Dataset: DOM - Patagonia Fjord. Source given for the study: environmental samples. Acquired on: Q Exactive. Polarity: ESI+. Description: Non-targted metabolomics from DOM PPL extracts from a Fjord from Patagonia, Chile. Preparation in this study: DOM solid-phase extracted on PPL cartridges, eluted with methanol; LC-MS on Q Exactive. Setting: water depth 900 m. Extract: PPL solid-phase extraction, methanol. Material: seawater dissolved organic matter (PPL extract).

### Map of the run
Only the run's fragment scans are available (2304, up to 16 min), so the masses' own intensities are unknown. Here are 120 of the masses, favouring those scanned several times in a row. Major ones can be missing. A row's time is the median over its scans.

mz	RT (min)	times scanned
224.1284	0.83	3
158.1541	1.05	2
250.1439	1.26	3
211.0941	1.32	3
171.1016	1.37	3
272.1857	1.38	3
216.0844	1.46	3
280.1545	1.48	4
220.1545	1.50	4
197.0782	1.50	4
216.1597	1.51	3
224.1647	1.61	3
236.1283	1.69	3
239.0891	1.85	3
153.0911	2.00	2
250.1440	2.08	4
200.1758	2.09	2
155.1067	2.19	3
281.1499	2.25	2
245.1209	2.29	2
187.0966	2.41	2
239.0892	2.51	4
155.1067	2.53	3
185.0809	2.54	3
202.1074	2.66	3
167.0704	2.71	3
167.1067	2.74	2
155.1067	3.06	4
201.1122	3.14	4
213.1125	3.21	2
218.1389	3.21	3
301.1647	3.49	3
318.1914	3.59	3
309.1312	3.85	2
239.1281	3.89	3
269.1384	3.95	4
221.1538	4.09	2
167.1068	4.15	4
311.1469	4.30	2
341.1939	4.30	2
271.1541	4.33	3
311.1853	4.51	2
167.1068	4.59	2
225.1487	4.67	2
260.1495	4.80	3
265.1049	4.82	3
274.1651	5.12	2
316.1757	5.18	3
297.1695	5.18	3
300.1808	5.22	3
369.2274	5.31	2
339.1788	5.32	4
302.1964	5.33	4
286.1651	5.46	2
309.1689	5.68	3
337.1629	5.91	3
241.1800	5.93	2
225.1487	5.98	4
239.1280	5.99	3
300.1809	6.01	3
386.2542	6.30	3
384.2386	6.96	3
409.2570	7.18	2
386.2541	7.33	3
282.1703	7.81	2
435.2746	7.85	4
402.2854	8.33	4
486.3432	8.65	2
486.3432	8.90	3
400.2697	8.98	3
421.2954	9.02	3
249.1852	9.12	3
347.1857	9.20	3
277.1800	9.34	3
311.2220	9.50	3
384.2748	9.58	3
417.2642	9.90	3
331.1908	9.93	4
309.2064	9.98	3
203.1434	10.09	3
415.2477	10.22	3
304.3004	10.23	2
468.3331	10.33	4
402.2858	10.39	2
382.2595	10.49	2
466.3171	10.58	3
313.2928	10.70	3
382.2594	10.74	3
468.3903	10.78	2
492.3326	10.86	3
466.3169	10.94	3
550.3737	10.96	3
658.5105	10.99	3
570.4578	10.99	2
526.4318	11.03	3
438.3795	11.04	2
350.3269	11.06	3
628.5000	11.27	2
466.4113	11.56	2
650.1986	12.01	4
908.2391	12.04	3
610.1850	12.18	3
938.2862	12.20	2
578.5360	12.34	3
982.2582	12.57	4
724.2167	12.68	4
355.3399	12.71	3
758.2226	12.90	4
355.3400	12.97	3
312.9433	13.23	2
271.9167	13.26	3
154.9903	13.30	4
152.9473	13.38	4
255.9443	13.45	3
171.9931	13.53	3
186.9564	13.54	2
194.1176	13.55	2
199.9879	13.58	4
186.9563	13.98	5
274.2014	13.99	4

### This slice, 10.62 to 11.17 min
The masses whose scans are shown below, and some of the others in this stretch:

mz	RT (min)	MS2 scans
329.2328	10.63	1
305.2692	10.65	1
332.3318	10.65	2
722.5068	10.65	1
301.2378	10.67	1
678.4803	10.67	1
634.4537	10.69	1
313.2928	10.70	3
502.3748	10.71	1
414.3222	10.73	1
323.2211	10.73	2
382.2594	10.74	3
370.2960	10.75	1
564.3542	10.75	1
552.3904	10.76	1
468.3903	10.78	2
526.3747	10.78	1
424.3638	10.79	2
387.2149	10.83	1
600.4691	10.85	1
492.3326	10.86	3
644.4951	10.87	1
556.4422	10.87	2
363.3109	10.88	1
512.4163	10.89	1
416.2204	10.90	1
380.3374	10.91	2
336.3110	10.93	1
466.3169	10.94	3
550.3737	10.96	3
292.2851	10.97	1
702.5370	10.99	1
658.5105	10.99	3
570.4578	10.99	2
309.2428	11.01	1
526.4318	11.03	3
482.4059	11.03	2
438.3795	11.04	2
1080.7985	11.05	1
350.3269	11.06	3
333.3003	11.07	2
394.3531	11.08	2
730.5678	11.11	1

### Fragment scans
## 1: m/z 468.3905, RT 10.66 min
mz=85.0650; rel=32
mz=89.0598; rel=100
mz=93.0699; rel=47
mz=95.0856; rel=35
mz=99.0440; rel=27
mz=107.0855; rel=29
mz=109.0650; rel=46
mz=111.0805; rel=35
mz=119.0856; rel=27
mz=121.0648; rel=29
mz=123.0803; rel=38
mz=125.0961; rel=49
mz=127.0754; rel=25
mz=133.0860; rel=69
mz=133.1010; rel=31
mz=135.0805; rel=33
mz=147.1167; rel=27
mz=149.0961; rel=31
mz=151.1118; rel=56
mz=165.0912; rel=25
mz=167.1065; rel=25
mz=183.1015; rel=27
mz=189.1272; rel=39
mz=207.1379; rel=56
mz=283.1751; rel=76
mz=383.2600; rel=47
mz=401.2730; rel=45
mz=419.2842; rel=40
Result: C24H54NO7+; most likely C24H50O7 as [M+NH4]+. No structure assigned. Estimated probability 0.77. Likely class: Organooxygen compounds. A better scan would help confirm this.
Peaks:
- 85.0650: C5H9O+
- 93.0699: C7H9+
- 95.0856: C7H11+
- 99.0440: C5H7O2+
- 107.0855: C8H11+
- 109.0650: C7H9O+
- 111.0805: C7H11O+
- 119.0856: C9H11+
- 127.0754: C7H11O2+
- 147.1167: C11H15+
- 151.1118: C10H15O+
- 165.0912: C10H13O2+
- 167.1065: C10H15O2+
- 183.1015: C10H15O3+
- 189.1272: C13H17O+
- 207.1379: C13H19O2+
- 283.1751: C12H27O7+
Structure candidates for C24H50O7 [M+NH4]+, most likely first:
- 30% Hexaethylene glycol monododecyl ether, CCCCCCCCCCCCOCCOCCOCCOCCOCCOCCO
- 4% CCCCCCCCCCC(C)OCCOCCOCCOCCOCCOCCO (in silico)
- 66% not listed

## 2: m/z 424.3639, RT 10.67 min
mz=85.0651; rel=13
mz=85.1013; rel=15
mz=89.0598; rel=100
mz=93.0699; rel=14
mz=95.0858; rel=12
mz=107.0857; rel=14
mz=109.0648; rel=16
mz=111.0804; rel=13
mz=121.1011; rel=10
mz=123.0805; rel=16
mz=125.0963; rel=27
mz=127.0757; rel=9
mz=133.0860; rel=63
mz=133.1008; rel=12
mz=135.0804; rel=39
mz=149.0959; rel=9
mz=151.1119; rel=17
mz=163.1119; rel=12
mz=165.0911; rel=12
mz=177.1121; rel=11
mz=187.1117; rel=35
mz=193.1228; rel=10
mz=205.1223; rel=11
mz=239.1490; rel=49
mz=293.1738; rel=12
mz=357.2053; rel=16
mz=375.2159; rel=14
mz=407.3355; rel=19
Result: [M+NH4]+ of C22H46O6; probably Laureth-5, CCCCCCCCCCCCOCCOCCOCCOCCOCCO or a near isomer. Estimated probability 0.74. Likely class: Organooxygen compounds.
Peaks:
- 85.0651: C5H9O+
- 85.1013: C6H13+
- 93.0699: C7H9+
- 95.0858: C7H11+
- 107.0857: C8H11+
- 109.0648: C7H9O+
- 111.0804: C7H11O+
- 127.0757: C7H11O2+
- 151.1119: C10H15O+
- 163.1119: C11H15O+
- 165.0911: C10H13O2+
- 193.1228: C12H17O2+
- 239.1490: C10H23O6+
- 407.3355: C22H47O6+
Structure candidates for C22H46O6 [M+NH4]+, most likely first:
- 43% Laureth-5, CCCCCCCCCCCCOCCOCCOCCOCCOCCO
- 3% CCCCCCCCOCCOCCOCCOCCOCCOCCCC
- 54% not listed

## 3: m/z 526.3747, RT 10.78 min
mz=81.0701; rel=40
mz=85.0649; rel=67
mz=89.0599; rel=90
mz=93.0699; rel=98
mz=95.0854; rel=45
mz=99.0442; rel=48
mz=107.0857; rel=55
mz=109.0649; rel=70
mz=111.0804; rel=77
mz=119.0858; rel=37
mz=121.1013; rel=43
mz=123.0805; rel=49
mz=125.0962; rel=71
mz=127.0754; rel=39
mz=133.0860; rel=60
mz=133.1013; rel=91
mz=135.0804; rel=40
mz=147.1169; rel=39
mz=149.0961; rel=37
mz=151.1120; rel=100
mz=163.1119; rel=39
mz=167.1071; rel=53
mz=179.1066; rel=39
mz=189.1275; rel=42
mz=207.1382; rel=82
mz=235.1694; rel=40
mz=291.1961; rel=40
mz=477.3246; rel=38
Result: Tentative composition C29H52NO7+. Estimated probability 0.84.
Peaks:
- 81.0701: C6H9+
- 85.0649: C5H9O+
- 93.0699: C7H9+
- 95.0854: C7H11+
- 99.0442: C5H7O2+
- 107.0857: C8H11+
- 109.0649: C7H9O+
- 111.0804: C7H11O+
- 119.0858: C9H11+
- 127.0754: C7H11O2+
- 147.1169: C11H15+
- 151.1120: C10H15O+
- 163.1119: C11H15O+
- 167.1071: C10H15O2+
- 179.1066: C11H15O2+
- 189.1275: C13H17O+
- 207.1382: C13H19O2+
- 235.1694: C15H23O2+
- 291.1961: C18H27O3+

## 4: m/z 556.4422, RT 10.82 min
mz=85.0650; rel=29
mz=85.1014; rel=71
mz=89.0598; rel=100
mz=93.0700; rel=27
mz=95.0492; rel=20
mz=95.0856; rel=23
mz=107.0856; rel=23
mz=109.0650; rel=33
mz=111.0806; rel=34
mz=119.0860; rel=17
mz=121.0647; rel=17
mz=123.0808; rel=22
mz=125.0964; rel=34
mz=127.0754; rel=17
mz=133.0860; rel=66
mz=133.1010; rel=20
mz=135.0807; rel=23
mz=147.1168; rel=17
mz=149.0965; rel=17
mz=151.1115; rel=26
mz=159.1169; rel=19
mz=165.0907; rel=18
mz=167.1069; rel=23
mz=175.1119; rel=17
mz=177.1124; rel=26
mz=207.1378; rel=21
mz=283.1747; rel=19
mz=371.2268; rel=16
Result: C28H62NO9+; most likely C28H58O9 as [M+NH4]+. No structure assigned. A better scan would help confirm this. Estimated probability 0.83.
Peaks:
- 85.0650: C5H9O+
- 85.1014: C6H13+
- 89.0598: C4H9O2+
- 93.0700: C7H9+
- 95.0492: C6H7O+
- 95.0856: C7H11+
- 107.0856: C8H11+
- 109.0650: C7H9O+
- 111.0806: C7H11O+
- 119.0860: C9H11+
- 127.0754: C7H11O2+
- 147.1168: C11H15+
- 151.1115: C10H15O+
- 159.1169: C12H15+
- 165.0907: C10H13O2+
- 167.1069: C10H15O2+
- 175.1119: C12H15O+
- 177.1124: C8H17O4+
- 207.1378: C13H19O2+
- 283.1747: C12H27O7+
- 371.2268: C16H35O9+
Structure candidates for C28H58O9 [M+NH4]+, most likely first:
- 39% Octaethylene glycol monododecyl ether, CCCCCCCCCCCCOCCOCCOCCOCCOCCOCCOCCOCCO
- 61% not listed

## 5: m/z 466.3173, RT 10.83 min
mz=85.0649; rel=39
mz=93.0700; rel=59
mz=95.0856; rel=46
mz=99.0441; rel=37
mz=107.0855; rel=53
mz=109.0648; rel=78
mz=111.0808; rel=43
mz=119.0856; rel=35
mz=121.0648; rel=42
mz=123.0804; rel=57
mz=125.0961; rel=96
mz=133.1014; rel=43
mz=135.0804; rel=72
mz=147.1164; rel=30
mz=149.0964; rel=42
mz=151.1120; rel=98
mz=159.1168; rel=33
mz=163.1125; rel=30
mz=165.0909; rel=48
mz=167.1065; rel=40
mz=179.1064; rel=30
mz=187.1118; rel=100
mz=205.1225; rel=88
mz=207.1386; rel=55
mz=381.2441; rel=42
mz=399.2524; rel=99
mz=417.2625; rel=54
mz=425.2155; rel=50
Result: C26H44NO6+; most likely C26H40O6 as [M+NH4]+. No structure assigned. Estimated probability 0.90.
Peaks:
- 85.0649: C5H9O+
- 93.0700: C7H9+
- 95.0856: C7H11+
- 99.0441: C5H7O2+
- 107.0855: C8H11+
- 109.0648: C7H9O+
- 111.0808: C7H11O+
- 119.0856: C9H11+
- 147.1164: C11H15+
- 151.1120: C10H15O+
- 159.1168: C12H15+
- 163.1125: C11H15O+
- 165.0909: C10H13O2+
- 167.1065: C10H15O2+
- 179.1064: C11H15O2+
- 187.1118: C13H15O+
- 205.1225: C13H17O2+
- 207.1386: C13H19O2+
- 399.2524: C25H35O4+
- 417.2625: C25H37O5+

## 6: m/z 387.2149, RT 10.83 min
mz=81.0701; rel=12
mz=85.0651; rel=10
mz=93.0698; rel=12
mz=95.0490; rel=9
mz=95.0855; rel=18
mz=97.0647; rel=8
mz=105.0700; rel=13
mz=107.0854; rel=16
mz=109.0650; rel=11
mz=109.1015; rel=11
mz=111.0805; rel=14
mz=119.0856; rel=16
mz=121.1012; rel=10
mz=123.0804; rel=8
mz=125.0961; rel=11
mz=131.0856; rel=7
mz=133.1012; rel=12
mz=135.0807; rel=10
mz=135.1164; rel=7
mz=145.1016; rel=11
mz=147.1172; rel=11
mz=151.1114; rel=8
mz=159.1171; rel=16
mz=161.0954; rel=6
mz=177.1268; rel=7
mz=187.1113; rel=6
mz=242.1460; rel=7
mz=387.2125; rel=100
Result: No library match. Formula candidates: C16H36O8P+ 0.18; C21H32NaO5+ 0.09. Small ions: 159.1171 C12H15+, 147.1172 C11H15+, 135.1164 C10H15+, 131.0856 C10H11+, 119.0856 C9H11+, 111.0805 C7H11O+, 109.1015 C8H13+, 109.0650 C7H9O+, 107.0854 C8H11+, 105.0700 C8H9+, 97.0647 C6H9O+, 95.0855 C7H11+, 95.0490 C6H7O+, 93.0698 C7H9+, 85.0651 C5H9O+, 81.0701 C6H9+.

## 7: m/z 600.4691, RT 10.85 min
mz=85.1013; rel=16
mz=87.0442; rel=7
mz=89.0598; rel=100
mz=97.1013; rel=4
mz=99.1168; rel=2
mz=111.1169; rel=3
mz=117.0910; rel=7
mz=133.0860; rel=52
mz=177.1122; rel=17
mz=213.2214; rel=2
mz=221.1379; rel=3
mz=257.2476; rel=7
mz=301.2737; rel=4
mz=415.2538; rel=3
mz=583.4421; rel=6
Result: [M+NH4]+ of C30H62O10; a weak lead is CCCCCCCCCCOCC(C)OCC(C)OCCOCCOCCOCCOCCOCCOCCO or something close to it. Estimated probability 0.50. Likely class: Organooxygen compounds.
Peaks:
- 85.1013: C6H13+
- 87.0442: C4H7O2+
- 89.0598: C4H9O2+
- 117.0910: C6H13O2+
- 177.1122: C8H17O4+
- 257.2476: C16H33O2+
- 583.4421: C30H63O10+

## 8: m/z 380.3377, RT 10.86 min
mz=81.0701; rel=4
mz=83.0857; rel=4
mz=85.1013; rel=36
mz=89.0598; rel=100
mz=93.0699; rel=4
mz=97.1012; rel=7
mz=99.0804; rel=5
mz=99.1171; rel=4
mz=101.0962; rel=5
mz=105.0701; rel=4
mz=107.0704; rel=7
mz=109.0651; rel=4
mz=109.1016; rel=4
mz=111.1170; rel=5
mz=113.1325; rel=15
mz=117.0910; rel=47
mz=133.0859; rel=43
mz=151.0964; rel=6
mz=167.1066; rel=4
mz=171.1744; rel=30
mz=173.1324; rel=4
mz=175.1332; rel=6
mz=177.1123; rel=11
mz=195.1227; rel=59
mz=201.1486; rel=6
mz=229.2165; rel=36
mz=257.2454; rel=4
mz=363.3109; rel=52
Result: [M+NH4]+ of C20H42O5; probably 3,6,9,12-Tetraoxatetracosan-1-ol, CCCCCCCCCCCCOCCOCCOCCOCCO or a near isomer. Estimated probability 0.78. Likely class: Organooxygen compounds.
Peaks:
- 85.1013: C6H13+
- 93.0699: C7H9+
- 97.1012: C7H13+
- 99.0804: C6H11O+
- 101.0962: C6H13O+
- 105.0701: C8H9+
- 107.0704: C4H11O3+
- 109.0651: C7H9O+
- 111.1170: C8H15+
- 113.1325: C8H17+
- 117.0910: C6H13O2+
- 151.0964: C6H15O4+
- 167.1066: C10H15O2+
- 171.1744: C11H23O+
- 175.1332: C9H19O3+
- 195.1227: C8H19O5+
- 201.1486: C11H21O3+
- 363.3109: C20H43O5+

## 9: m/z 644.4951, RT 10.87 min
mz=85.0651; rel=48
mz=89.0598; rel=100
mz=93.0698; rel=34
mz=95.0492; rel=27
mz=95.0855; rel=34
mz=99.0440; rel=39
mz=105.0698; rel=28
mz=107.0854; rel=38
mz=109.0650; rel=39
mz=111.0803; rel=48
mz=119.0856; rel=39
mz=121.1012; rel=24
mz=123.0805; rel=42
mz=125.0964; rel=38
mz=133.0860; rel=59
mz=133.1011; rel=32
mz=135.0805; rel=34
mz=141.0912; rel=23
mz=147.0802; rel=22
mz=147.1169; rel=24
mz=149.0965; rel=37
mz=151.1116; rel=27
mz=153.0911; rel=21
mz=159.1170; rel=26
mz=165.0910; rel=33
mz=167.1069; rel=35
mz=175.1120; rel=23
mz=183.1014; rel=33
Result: Tentative composition C32H70NO11+. A better scan would help confirm this. Estimated probability 0.71.
Peaks:
- 85.0651: C5H9O+
- 89.0598: C4H9O2+
- 93.0698: C7H9+
- 95.0492: C6H7O+
- 95.0855: C7H11+
- 99.0440: C5H7O2+
- 105.0698: C8H9+
- 107.0854: C8H11+
- 109.0650: C7H9O+
- 111.0803: C7H11O+
- 119.0856: C9H11+
- 141.0912: C8H13O2+
- 147.0802: C10H11O+
- 147.1169: C11H15+
- 151.1116: C10H15O+
- 153.0911: C9H13O2+
- 159.1170: C12H15+
- 165.0910: C10H13O2+
- 167.1069: C10H15O2+
- 175.1120: C12H15O+
- 183.1014: C10H15O3+
Structure candidates for C32H66O11 [M+NH4]+, most likely first:
- 34% CCCCCCCCCCCCOCCOCCOCCOCCOCCOCCOCCOCCOCCOCCO
- 66% not listed

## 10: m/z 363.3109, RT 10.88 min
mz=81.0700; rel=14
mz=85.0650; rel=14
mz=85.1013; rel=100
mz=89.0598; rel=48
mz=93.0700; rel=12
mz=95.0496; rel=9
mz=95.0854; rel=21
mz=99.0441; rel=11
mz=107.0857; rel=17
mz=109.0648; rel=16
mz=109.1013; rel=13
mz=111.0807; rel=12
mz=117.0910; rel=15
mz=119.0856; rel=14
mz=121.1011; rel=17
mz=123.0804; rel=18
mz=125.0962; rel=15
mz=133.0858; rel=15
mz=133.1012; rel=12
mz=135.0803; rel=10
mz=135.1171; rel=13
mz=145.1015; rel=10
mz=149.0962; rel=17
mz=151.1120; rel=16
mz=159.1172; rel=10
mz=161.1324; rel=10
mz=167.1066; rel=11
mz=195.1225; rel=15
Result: Elutes with scan 8, and together they fit one molecule, C20H42O5, as [M+NH4]+ there and [M+H]+ here. The ion is then C20H43O5+.
Peaks:
- 81.0700: C6H9+
- 85.0650: C5H9O+
- 85.1013: C6H13+
- 93.0700: C7H9+
- 95.0496: C6H7O+
- 95.0854: C7H11+
- 99.0441: C5H7O2+
- 107.0857: C8H11+
- 109.0648: C7H9O+
- 109.1013: C8H13+
- 111.0807: C7H11O+
- 117.0910: C6H13O2+
- 119.0856: C9H11+
- 135.1171: C10H15+
- 151.1120: C10H15O+
- 159.1172: C12H15+
- 161.1324: C12H17+
- 167.1066: C10H15O2+
- 195.1225: C8H19O5+

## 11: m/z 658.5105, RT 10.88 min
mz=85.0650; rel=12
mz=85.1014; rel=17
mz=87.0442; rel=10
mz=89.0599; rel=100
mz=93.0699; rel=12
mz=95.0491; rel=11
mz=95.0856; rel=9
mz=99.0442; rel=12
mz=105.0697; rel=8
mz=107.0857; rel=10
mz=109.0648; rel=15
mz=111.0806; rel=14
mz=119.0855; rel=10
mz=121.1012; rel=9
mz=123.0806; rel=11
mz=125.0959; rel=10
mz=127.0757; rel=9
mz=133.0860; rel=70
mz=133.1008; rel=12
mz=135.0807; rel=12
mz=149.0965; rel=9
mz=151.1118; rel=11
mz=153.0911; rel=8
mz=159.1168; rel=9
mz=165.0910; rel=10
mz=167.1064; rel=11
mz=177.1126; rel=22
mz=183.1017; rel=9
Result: C33H72NO11+; most likely C33H68O11 as [M+NH4]+. No structure assigned. Estimated probability 0.74. Likely class: Organooxygen compounds.
Peaks:
- 85.0650: C5H9O+
- 85.1014: C6H13+
- 87.0442: C4H7O2+
- 89.0599: C4H9O2+
- 93.0699: C7H9+
- 95.0491: C6H7O+
- 95.0856: C7H11+
- 99.0442: C5H7O2+
- 105.0697: C8H9+
- 107.0857: C8H11+
- 109.0648: C7H9O+
- 111.0806: C7H11O+
- 119.0855: C9H11+
- 127.0757: C7H11O2+
- 151.1118: C10H15O+
- 153.0911: C9H13O2+
- 159.1168: C12H15+
- 165.0910: C10H13O2+
- 167.1064: C10H15O2+
- 177.1126: C8H17O4+
- 183.1017: C10H15O3+
Structure candidates for C33H68O11 [M+NH4]+, most likely first:
- 20% C13-Alcohol-10-ethoxylate, CCCCCCCCCCCCCOCCOCCOCCOCCOCCOCCOCCOCCOCCOCCO
- 80% not listed

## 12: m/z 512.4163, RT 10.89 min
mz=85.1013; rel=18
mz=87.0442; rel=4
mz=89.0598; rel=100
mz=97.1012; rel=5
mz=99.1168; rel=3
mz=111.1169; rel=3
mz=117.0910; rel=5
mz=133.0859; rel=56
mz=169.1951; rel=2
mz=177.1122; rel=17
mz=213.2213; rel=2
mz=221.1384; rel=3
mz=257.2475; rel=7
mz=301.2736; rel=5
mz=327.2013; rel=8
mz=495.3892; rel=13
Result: [M+NH4]+ of C26H54O8; probably Dodecylheptaglycol, CCCCCCCCCCCCOCCOCCOCCOCCOCCOCCOCCO or a near isomer. Estimated probability 0.70.
Peaks:
- 85.1013: C6H13+
- 89.0598: C4H9O2+
- 97.1012: C7H13+
- 117.0910: C6H13O2+
- 177.1122: C8H17O4+
- 257.2475: C16H33O2+
- 327.2013: C14H31O8+
- 495.3892: C26H55O8+

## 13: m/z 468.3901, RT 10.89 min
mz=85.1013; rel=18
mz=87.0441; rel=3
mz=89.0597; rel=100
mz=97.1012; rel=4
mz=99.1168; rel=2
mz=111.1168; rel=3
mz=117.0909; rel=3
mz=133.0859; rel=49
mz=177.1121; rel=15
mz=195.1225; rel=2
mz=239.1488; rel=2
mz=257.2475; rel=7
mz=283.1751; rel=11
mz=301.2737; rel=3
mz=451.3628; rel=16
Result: C24H54NO7+; most likely C24H50O7 as [M+NH4]+. No structure assigned. Estimated probability 0.82. Likely class: Organooxygen compounds.
Peaks:
- 85.1013: C6H13+
- 257.2475: C16H33O2+
- 283.1751: C12H27O7+
- 451.3628: C24H51O7+
Structure candidates for C24H50O7 [M+NH4]+, most likely first:
- 38% Hexaethylene glycol monododecyl ether, CCCCCCCCCCCCOCCOCCOCCOCCOCCOCCO
- 5% CCCCCCCCCCC(C)OCCOCCOCCOCCOCCOCCO (in silico)
- 57% not listed

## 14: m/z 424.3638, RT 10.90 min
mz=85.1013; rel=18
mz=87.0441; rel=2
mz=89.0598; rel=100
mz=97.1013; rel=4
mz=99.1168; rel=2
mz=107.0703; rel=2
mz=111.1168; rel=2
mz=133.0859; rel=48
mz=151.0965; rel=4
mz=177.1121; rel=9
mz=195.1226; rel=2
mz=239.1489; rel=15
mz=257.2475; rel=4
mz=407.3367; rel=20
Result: [M+NH4]+ of C22H46O6; probably Laureth-5, CCCCCCCCCCCCOCCOCCOCCOCCOCCO or a near isomer. Estimated probability 0.82.
Peaks:
- 85.1013: C6H13+
- 239.1489: C10H23O6+
- 407.3367: C22H47O6+

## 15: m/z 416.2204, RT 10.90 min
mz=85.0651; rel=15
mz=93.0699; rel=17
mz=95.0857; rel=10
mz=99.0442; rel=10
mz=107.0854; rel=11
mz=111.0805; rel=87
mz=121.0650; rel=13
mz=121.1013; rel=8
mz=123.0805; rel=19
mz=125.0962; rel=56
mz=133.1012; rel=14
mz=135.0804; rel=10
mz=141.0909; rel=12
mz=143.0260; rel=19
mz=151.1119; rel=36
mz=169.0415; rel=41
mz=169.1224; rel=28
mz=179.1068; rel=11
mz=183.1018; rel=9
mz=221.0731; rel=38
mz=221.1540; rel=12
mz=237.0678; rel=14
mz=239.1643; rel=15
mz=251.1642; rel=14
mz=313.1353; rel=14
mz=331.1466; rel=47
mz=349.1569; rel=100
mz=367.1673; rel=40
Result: Tentative composition C21H35ClNO5+. Estimated probability 0.51.
Peaks:
- 85.0651: C5H9O+
- 93.0699: C7H9+
- 95.0857: C7H11+
- 99.0442: C5H7O2+
- 107.0854: C8H11+
- 111.0805: C7H11O+
- 141.0909: C8H13O2+
- 143.0260: C7H8ClO+
- 151.1119: C10H15O+
- 169.0415: C9H10ClO+
- 169.1224: C10H17O2+
- 179.1068: C11H15O2+
- 183.1018: C10H15O3+
- 221.0731: C13H14ClO+
- 221.1540: C14H21O2+
- 239.1643: C14H23O3+
- 251.1642: C15H23O3+
- 313.1353: C20H22ClO+
- 331.1466: C20H24ClO2+
- 349.1569: C20H26ClO3+
- 367.1673: C20H28ClO4+

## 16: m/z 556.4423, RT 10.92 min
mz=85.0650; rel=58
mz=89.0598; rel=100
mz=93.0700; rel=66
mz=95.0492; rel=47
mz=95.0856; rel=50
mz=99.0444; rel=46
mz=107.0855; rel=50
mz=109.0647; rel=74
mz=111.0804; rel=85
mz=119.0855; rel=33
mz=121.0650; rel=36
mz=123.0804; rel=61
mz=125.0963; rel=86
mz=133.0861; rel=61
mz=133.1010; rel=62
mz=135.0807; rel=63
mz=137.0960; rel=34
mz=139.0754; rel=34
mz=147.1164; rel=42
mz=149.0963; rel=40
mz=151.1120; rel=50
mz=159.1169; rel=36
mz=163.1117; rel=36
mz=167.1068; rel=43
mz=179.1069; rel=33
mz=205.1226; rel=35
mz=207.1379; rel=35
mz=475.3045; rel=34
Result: C28H62NO9+; most likely C28H58O9 as [M+NH4]+. No structure assigned. A better scan would help confirm this. Estimated probability 0.83.
Peaks:
- 85.0650: C5H9O+
- 89.0598: C4H9O2+
- 93.0700: C7H9+
- 95.0492: C6H7O+
- 95.0856: C7H11+
- 99.0444: C5H7O2+
- 107.0855: C8H11+
- 109.0647: C7H9O+
- 111.0804: C7H11O+
- 119.0855: C9H11+
- 137.0960: C9H13O+
- 139.0754: C8H11O2+
- 147.1164: C11H15+
- 151.1120: C10H15O+
- 159.1169: C12H15+
- 163.1117: C11H15O+
- 167.1068: C10H15O2+
- 179.1069: C11H15O2+
- 205.1226: C13H17O2+
- 207.1379: C13H19O2+
Structure candidates for C28H58O9 [M+NH4]+, most likely first:
- 39% Octaethylene glycol monododecyl ether, CCCCCCCCCCCCOCCOCCOCCOCCOCCOCCOCCOCCO
- 61% not listed

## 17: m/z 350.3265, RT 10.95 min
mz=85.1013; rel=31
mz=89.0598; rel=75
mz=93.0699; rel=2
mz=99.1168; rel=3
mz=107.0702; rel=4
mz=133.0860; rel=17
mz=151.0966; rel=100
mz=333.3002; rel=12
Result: [M+NH4]+ of C19H40O4; a weak lead is 2-[2-(2-tridecoxyethoxy)ethoxy]ethanol, CCCCCCCCCCCCCOCCOCCOCCO or something close to it. Estimated probability 0.57. Likely class: Organooxygen compounds.
Peaks:
- 85.1013: C6H13+
- 107.0702: C4H11O3+
- 151.0966: C6H15O4+
- 333.3002: C19H41O4+

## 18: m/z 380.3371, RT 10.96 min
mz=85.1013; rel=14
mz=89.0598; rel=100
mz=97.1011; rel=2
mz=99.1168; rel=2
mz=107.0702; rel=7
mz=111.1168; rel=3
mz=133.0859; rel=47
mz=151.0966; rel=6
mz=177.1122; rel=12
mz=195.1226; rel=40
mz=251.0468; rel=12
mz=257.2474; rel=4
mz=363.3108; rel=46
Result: [M+NH4]+ of C20H42O5; probably 3,6,9,12-Tetraoxatetracosan-1-ol, CCCCCCCCCCCCOCCOCCOCCOCCO or a near isomer. Estimated probability 0.83. Likely class: Organooxygen compounds.
Peaks:
- 85.1013: C6H13+
- 107.0702: C4H11O3+
- 151.0966: C6H15O4+
- 195.1226: C8H19O5+
- 363.3108: C20H43O5+

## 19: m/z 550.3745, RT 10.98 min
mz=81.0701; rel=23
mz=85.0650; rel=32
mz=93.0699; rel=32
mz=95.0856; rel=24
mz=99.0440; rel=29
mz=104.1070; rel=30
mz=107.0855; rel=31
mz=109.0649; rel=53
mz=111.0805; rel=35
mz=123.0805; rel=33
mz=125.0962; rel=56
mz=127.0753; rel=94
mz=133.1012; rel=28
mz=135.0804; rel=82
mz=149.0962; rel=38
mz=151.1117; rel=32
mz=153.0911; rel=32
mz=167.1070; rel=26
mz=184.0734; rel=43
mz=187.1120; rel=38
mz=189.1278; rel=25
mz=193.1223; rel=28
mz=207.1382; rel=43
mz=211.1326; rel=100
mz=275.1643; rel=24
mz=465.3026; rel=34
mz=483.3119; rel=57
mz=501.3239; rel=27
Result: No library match. Formula candidates: C31H52NO7+ 0.87. If C31H52NO7+: peaks explained: 483.3119 C30H43O5+, 275.1643 C17H23O3+, 211.1326 C12H19O3+, 207.1382 C13H19O2+, 193.1223 C12H17O2+, 189.1278 C13H17O+, 187.1120 C13H15O+, 167.1070 C10H15O2+, 153.0911 C9H13O2+, 151.1117 C10H15O+, 127.0753 C7H11O2+, 111.0805 C7H11O+, 109.0649 C7H9O+, 107.0855 C8H11+, 104.1070 C5H14NO+, 99.0440 C5H7O2+, 95.0856 C7H11+, 93.0699 C7H9+, 85.0650 C5H9O+, 81.0701 C6H9+.

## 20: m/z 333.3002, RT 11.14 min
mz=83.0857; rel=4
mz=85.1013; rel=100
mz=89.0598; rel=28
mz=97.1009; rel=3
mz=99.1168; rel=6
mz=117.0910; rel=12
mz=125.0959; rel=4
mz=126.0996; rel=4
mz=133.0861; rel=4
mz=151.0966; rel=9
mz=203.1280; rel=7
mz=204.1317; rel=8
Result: Comes out with scan 17, and the two masses fit one molecule, C19H40O4, as [M+NH4]+ there and [M+H]+ here. So this ion is probably C19H41O4+.
Peaks:
- 85.1013: C6H13+
- 99.1168: C7H15+
- 117.0910: C6H13O2+
- 151.0966: C6H15O4+
Structure candidates for C19H40O4 [M+H]+, most likely first:
- 26% 1-[1-(1-decoxypropan-2-yloxy)propan-2-yloxy]propan-2-ol, CCCCCCCCCCOCC(C)OCC(C)OCC(C)O
- 11% 2-[2-(2-tridecoxyethoxy)ethoxy]ethanol, CCCCCCCCCCCCCOCCOCCOCCO
- 3% CC(CO)OCC(C)OCC(C)OC(C)(C)C(C)CC(C)(C)C
- 60% not listed

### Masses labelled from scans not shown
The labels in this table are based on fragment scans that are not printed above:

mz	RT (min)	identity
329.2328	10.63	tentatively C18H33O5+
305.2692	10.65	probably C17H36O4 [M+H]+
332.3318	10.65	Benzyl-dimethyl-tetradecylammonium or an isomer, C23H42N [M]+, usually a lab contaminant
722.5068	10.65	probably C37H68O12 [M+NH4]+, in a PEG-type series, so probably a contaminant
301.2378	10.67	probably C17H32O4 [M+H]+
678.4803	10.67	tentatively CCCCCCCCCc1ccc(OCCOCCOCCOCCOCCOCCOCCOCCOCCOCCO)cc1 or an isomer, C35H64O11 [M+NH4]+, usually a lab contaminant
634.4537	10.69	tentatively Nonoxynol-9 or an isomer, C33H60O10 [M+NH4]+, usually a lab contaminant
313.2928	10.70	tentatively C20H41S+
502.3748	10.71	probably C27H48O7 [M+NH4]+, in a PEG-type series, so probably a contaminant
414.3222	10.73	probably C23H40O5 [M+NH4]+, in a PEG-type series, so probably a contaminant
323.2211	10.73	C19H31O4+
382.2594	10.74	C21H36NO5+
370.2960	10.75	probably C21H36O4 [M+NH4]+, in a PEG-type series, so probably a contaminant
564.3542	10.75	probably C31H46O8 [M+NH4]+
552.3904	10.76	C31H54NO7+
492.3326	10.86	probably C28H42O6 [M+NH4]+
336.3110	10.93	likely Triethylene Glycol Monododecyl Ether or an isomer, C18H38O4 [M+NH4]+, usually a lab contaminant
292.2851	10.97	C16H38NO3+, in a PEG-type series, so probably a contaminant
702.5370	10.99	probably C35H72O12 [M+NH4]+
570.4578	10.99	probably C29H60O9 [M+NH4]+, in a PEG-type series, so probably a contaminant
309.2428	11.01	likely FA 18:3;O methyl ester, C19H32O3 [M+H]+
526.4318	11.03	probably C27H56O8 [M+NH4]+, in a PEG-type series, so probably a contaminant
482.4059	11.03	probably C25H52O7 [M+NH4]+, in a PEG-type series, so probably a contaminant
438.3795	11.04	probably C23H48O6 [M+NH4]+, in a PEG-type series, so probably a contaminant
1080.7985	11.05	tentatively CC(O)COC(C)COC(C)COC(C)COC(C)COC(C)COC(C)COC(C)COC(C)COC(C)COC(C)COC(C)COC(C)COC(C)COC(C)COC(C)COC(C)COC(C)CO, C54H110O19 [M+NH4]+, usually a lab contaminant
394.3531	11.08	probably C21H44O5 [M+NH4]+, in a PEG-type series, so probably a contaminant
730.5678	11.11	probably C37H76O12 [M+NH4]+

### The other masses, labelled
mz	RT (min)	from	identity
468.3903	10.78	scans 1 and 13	probably C24H50O7 [M+NH4]+, in a PEG-type series, so probably a contaminant
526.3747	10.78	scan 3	tentatively C29H52NO7+
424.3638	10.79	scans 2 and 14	likely Laureth-5 or an isomer, C22H46O6 [M+NH4]+, usually a lab contaminant
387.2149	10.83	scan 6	unassigned
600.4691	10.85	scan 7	tentatively CCCCCCCCCCOCC(C)OCC(C)OCCOCCOCCOCCOCCOCCOCCO or an isomer, C30H62O10 [M+NH4]+, usually a lab contaminant
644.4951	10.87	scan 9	tentatively C32H70NO11+, in a PEG-type series, so probably a contaminant
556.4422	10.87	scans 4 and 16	probably C28H58O9 [M+NH4]+, in a PEG-type series, so probably a contaminant
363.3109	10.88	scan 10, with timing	probably [M+H]+ of the molecule that gives 380.3374 (likely 3,6,9,12-Tetraoxatetracosan-1-ol or an isomer), usually a lab contaminant
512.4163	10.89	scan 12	likely Dodecylheptaglycol or an isomer, C26H54O8 [M+NH4]+, usually a lab contaminant
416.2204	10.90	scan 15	tentatively C21H35ClNO5+
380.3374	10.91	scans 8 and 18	likely 3,6,9,12-Tetraoxatetracosan-1-ol or an isomer, C20H42O5 [M+NH4]+, usually a lab contaminant
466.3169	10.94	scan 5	probably C26H40O6 [M+NH4]+
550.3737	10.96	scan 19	unassigned
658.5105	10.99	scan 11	probably C33H68O11 [M+NH4]+
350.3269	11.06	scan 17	tentatively 2-[2-(2-tridecoxyethoxy)ethoxy]ethanol or an isomer, C19H40O4 [M+NH4]+, usually a lab contaminant
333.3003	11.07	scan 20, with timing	probably [M+H]+ of the molecule that gives 350.3269 (tentatively 2-[2-(2-tridecoxyethoxy)ethoxy]ethanol or an isomer), usually a lab contaminant

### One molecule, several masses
- At 10.91 min, 2 masses probably come from one molecule, likely 3,6,9,12-Tetraoxatetracosan-1-ol or an isomer (C20H42O5), usually a lab contaminant: 380.3374 [M+NH4]+ and 363.3109 [M+H]+.
- At 11.06 min, 2 masses probably come from one molecule, tentatively 2-[2-(2-tridecoxyethoxy)ethoxy]ethanol or an isomer (C19H40O4), usually a lab contaminant: 350.3269 [M+NH4]+ and 333.3003 [M+H]+.